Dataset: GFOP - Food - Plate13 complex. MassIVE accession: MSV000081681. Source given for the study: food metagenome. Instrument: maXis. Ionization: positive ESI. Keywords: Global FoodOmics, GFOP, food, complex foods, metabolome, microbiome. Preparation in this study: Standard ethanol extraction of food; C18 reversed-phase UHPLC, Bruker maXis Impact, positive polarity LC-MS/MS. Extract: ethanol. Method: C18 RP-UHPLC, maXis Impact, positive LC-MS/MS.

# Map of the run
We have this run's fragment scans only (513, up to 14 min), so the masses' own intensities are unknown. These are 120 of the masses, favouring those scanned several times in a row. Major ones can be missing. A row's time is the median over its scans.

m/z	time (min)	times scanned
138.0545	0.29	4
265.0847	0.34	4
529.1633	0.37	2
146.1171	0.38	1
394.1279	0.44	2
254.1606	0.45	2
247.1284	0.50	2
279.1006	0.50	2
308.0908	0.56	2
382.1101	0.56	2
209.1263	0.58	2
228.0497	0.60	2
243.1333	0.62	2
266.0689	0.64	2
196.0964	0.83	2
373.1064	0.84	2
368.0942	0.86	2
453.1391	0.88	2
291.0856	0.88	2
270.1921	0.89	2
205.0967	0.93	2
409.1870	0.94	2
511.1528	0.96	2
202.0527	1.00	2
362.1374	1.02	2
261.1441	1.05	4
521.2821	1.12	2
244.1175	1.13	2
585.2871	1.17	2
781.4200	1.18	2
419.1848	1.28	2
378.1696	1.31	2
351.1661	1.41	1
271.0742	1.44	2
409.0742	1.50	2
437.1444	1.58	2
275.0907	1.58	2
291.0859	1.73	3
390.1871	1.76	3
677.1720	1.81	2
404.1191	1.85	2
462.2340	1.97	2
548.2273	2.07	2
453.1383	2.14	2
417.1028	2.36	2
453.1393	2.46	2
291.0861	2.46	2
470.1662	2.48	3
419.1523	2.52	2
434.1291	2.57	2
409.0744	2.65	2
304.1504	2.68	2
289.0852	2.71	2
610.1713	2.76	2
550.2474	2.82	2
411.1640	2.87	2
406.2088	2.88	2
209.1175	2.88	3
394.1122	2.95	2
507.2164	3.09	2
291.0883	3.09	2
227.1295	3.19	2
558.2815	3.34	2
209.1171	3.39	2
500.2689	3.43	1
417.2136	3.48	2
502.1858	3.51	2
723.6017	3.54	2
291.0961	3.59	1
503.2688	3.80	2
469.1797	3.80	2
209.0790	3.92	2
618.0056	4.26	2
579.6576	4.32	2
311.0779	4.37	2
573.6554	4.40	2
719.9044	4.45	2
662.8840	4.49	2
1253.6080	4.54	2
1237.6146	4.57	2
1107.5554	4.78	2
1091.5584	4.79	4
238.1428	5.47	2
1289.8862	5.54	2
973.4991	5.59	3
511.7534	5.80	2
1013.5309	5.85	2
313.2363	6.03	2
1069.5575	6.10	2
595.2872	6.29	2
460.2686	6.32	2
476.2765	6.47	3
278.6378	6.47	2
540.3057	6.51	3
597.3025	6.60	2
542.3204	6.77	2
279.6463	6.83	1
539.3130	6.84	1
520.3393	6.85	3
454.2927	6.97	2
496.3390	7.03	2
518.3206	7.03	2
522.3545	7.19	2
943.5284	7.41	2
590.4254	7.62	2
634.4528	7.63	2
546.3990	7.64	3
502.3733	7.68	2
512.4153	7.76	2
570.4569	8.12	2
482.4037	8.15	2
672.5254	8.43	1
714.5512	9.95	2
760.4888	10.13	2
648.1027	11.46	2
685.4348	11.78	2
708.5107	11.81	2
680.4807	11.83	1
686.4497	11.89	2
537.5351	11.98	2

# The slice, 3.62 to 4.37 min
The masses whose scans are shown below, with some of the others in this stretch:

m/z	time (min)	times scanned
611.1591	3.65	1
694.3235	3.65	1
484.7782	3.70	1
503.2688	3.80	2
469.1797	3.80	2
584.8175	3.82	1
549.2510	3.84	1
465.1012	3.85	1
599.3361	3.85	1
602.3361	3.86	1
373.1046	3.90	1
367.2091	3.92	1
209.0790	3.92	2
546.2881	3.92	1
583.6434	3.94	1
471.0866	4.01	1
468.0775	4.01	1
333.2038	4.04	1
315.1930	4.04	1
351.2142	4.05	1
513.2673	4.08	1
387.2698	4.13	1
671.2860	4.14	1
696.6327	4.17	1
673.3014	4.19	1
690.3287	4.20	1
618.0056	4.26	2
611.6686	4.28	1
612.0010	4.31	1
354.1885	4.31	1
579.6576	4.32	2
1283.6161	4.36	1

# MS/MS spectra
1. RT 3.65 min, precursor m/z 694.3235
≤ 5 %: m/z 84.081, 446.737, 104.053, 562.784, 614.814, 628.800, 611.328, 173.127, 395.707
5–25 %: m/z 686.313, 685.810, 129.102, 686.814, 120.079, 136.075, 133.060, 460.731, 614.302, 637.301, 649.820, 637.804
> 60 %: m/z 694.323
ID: Small ions: 84.081 C5H10N+. Possible markers: 84.081 (lysine or pipecolate immonium). No formula scored well. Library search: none.

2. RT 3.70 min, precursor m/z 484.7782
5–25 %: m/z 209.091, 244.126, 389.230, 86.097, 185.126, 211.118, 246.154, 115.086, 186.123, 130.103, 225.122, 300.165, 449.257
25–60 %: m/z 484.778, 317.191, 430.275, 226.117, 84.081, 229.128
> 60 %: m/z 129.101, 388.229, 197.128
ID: Small ions: 115.086 C5H11N2O+, 84.081 C5H10N+. Possible markers: 84.081 (lysine or pipecolate immonium). No formula scored well. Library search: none.

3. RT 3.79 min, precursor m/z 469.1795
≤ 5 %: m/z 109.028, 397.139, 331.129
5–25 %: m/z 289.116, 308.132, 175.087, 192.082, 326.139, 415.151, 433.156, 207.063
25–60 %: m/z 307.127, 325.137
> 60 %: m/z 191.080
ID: Ion formula probably C21H29N2O10+. Confidence 0.85.
Annotated peaks: 109.028 C6H5O2+; 175.087 C10H11N2O+; 191.080 C10H11N2O2+; 207.063 C11H11O4+; 289.116 C12H19NO7+•; 307.127 C15H19N2O5+; 325.137 C15H21N2O6+; 331.129 C17H19N2O5+; 397.139 C21H21N2O6+; 415.151 C21H23N2O7+

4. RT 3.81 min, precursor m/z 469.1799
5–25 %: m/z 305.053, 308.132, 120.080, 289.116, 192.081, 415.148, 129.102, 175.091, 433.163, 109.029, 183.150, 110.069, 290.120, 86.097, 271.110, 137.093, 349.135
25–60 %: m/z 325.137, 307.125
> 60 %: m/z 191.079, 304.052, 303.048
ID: Ion formula probably C21H29N2O10+. This scan alone may not settle the call. Confidence 0.83.
Annotated peaks: 109.029 C6H5O2+; 120.080 C8H10N+; 129.102 C6H13N2O+; 183.150 C10H19N2O+; 271.110 C20H15O+; 289.116 C12H19NO7+•; 304.052 C10H12N2O9+•; 308.132 C12H22NO8+; 325.137 C15H21N2O6+; 415.148 C21H23N2O7+

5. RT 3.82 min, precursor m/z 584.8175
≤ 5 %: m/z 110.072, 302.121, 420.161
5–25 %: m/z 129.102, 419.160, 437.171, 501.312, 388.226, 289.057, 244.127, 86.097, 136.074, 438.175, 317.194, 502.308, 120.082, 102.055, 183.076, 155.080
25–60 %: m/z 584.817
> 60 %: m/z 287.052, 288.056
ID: Small ions: 120.082 C8H10N+, 102.055 C4H8NO2+, 86.097 C5H12N+. No formula scored well. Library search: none.

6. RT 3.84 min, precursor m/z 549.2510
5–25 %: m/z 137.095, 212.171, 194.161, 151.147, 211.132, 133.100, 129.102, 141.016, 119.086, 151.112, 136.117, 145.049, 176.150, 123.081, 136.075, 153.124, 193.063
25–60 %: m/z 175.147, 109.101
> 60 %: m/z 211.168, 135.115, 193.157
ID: Small ions: 151.112 C10H15O+, 129.102 C6H13N2O+, 119.086 C9H11+, 109.101 C8H13+. No formula scored well. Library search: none.

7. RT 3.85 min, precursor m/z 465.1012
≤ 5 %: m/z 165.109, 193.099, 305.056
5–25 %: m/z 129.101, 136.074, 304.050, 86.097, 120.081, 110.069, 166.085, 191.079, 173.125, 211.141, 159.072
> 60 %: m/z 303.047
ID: Neutral losses: C6H10O5 to 303.047. Small ions: 120.081 C8H10N+, 86.097 C5H12N+. No formula scored well. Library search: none.

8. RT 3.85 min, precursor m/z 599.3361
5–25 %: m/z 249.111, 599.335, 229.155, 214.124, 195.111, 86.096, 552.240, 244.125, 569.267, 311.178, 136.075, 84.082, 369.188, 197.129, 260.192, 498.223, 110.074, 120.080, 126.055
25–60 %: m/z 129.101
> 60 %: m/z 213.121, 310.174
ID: Small ions: 120.080 C8H10N+, 86.096 C5H12N+, 84.082 C5H10N+. No formula scored well. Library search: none.

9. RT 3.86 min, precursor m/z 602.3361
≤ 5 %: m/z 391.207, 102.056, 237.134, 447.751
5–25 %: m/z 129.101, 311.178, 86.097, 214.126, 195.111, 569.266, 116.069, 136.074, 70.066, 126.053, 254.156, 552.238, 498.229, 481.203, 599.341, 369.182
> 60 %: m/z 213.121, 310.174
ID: Small ions: 116.069 C5H10NO2+, 86.097 C5H12N+. No formula scored well. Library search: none.

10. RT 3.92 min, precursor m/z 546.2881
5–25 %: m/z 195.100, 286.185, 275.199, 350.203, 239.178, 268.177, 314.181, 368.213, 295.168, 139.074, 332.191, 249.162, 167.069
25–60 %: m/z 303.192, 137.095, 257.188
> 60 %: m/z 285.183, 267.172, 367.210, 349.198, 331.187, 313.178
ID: Ion C26H44NO11+, likely [M+NH4]+ of C26H40O11; structure open.

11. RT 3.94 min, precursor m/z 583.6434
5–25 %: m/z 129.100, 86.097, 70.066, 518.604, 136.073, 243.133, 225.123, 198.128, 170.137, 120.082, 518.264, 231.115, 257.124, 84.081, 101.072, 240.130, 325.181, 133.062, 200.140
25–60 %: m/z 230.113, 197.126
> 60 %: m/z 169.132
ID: Small ions: 120.082 C8H10N+, 101.072 C4H9N2O+, 86.097 C5H12N+, 84.081 C5H10N+. Possible markers: 86.097 (leucine or isoleucine immonium). No formula scored well. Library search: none.

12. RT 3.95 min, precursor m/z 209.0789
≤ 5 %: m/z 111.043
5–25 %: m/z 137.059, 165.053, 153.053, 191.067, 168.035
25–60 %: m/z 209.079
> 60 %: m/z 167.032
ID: Ion formula probably C11H13O4+. The call may need more than this one scan.

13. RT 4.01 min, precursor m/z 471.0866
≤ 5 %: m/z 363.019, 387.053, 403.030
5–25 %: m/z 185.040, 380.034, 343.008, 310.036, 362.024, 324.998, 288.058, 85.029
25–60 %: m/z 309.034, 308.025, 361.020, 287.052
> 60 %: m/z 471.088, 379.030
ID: Likely Kaempferol-3-O-glucoside, O=c1c(OC2OC(CO)C(O)C(O)C2O)c(-c2ccc(O)cc2)oc2cc(O)cc(O)c12 or a close isomer (C21H20O11, [M+Na]+). Confidence 0.78. Class: Flavonoids.
Possible structures for C21H20O11 [M+Na]+ (probability): 0.40 Kaempferol-3-O-glucoside, O=c1c(OC2OC(CO)C(O)C(O)C2O)c(-c2ccc(O)cc2)oc2cc(O)cc(O)c12; 0.09 O=c1cc2oc(-c3ccc(O)c(O)c3)c(OC3OC(CO)C(O)C(O)C3O)cc-2c(O)c1; 0.05 O=c1c(OCC2OC(O)C(O)C(O)C2O)c(-c2ccc(O)cc2)oc2cc(O)cc(O)c12; 0.46 something else
Annotated peaks: 85.029 C4H5O2+; 185.040 C6H10NaO5+; 287.052 C13H12NaO6+; 309.034 C15H10NaO6+; 361.020 C16H9O10+; 379.030 C16H11O11+; 471.088 C21H20NaO11+ (precursor)

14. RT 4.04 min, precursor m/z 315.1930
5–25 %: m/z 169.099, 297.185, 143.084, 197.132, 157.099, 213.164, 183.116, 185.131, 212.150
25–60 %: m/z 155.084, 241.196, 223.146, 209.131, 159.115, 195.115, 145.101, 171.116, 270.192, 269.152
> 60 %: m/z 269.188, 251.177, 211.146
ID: Ion formula probably C20H27O3+. This ion alone may not settle the call.

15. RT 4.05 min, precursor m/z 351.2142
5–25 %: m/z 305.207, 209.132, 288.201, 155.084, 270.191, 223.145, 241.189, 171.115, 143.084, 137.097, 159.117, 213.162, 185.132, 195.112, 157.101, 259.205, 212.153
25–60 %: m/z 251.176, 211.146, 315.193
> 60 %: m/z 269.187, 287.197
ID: Ion formula probably C20H31O5+. The call may need more than this one scan. Much of the strong signal is not assigned to this ion.

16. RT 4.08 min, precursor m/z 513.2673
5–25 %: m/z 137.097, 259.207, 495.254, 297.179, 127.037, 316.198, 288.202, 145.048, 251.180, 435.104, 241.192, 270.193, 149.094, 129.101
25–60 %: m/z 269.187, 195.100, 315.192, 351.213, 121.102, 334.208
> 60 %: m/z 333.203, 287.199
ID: Neutral losses: C6H10O5 to 351.213, C6H12O6 to 333.203. Small ions: 137.097 C9H13O+, 121.102 C9H13+. No formula scored well. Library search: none.

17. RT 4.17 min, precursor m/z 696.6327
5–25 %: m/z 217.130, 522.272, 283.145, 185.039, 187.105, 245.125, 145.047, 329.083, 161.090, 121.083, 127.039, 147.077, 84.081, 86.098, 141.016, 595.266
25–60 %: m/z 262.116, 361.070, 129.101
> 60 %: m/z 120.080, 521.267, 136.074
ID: Small ions: 84.081 C5H10N+. No formula scored well. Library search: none.

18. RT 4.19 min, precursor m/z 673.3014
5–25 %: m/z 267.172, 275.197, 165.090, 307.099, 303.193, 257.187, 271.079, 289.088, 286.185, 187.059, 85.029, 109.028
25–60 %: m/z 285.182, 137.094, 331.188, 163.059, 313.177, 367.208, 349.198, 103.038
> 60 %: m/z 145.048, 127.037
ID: Neutral losses: C12H20O10 to 349.198. Small ions: 103.038 C4H7O3+, 85.029 C4H5O2+. No formula scored well. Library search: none.

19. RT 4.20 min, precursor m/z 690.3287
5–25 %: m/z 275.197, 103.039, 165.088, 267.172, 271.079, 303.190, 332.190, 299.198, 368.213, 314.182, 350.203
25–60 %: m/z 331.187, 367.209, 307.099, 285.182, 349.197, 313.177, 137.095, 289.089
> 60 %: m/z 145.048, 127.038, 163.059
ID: Small ions: 103.039 C4H7O3+. No formula scored well. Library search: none.

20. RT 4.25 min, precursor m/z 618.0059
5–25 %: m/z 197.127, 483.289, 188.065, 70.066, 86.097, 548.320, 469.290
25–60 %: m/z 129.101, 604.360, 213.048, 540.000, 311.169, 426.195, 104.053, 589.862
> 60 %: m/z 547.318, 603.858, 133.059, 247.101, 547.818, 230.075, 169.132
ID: Small ions: 86.097 C5H12N+, 70.066 C4H8N+. Possible markers: 86.097 (leucine or isoleucine immonium), 70.066 (proline immonium). No formula scored well. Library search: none.

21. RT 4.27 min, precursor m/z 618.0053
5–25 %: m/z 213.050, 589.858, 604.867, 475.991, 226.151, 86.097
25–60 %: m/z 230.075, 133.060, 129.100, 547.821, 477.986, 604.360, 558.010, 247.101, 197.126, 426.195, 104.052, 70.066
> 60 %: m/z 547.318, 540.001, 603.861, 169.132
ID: Small ions: 86.097 C5H12N+, 70.066 C4H8N+. Possible markers: 70.066 (proline immonium). No formula scored well. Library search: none.

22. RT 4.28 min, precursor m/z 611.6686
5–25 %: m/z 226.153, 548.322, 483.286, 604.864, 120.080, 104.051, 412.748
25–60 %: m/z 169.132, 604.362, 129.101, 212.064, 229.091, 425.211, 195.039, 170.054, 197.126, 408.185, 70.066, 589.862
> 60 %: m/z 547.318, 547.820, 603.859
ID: Small ions: 120.080 C8H10N+, 70.066 C4H8N+. Possible markers: 120.080 (phenylalanine immonium), 70.066 (proline immonium). No formula scored well. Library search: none.

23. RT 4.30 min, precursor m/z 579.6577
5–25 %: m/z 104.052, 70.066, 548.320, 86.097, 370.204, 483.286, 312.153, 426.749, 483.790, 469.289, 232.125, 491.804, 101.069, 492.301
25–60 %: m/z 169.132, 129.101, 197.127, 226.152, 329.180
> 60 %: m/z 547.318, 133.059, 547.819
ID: Small ions: 86.097 C5H12N+, 70.066 C4H8N+. Possible markers: 86.097 (leucine or isoleucine immonium), 70.066 (proline immonium). No formula scored well. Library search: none.

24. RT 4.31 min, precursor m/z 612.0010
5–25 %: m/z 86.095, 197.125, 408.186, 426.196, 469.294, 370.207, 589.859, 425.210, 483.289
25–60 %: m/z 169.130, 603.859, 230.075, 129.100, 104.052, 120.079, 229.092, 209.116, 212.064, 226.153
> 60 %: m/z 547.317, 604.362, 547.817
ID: Small ions: 86.095 C5H12N+. No formula scored well. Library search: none.

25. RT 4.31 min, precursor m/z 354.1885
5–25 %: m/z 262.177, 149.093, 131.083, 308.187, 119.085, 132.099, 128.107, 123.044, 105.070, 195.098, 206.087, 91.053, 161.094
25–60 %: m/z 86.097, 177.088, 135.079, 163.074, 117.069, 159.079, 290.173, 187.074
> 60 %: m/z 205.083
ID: Neutral losses: CH2O2 + H2O to 290.173. Small ions: 123.044 C7H7O2+, 119.085 C9H11+, 105.070 C8H9+, 86.097 C5H12N+. Possible markers: 86.097 (leucine or isoleucine immonium). No formula scored well. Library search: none.

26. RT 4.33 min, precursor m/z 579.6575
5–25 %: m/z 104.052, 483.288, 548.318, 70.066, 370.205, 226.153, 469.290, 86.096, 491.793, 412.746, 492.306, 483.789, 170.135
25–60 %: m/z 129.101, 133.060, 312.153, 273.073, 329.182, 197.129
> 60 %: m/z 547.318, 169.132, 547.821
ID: Small ions: 86.096 C5H12N+. Possible markers: 86.096 (leucine or isoleucine immonium). No formula scored well. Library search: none.

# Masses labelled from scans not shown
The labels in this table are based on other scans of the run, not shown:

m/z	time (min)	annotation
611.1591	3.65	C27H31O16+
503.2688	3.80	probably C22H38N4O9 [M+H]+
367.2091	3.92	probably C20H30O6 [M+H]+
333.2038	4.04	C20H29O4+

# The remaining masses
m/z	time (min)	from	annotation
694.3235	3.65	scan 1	no label
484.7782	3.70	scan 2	no label
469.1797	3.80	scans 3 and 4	tentatively C21H29N2O10+
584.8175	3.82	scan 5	no label
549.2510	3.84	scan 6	no label
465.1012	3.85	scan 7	no label
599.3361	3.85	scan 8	no label
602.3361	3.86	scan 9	no label
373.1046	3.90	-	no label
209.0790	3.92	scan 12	tentatively C11H13O4+
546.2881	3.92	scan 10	probably C26H40O11 [M+NH4]+
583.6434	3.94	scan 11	no label
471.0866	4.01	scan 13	likely Kaempferol-3-O-glucoside or an isomer, C21H20O11 [M+Na]+
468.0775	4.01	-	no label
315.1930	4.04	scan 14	tentatively C20H27O3+
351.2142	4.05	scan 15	tentatively C20H31O5+ (the spectrum may be mixed)
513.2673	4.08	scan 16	no label
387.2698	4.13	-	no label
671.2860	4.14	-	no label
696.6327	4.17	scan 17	no label
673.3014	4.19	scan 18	no label
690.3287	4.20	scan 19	no label
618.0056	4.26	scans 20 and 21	no label
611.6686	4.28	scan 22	no label
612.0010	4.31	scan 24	no label
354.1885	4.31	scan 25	no label
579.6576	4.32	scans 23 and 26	no label
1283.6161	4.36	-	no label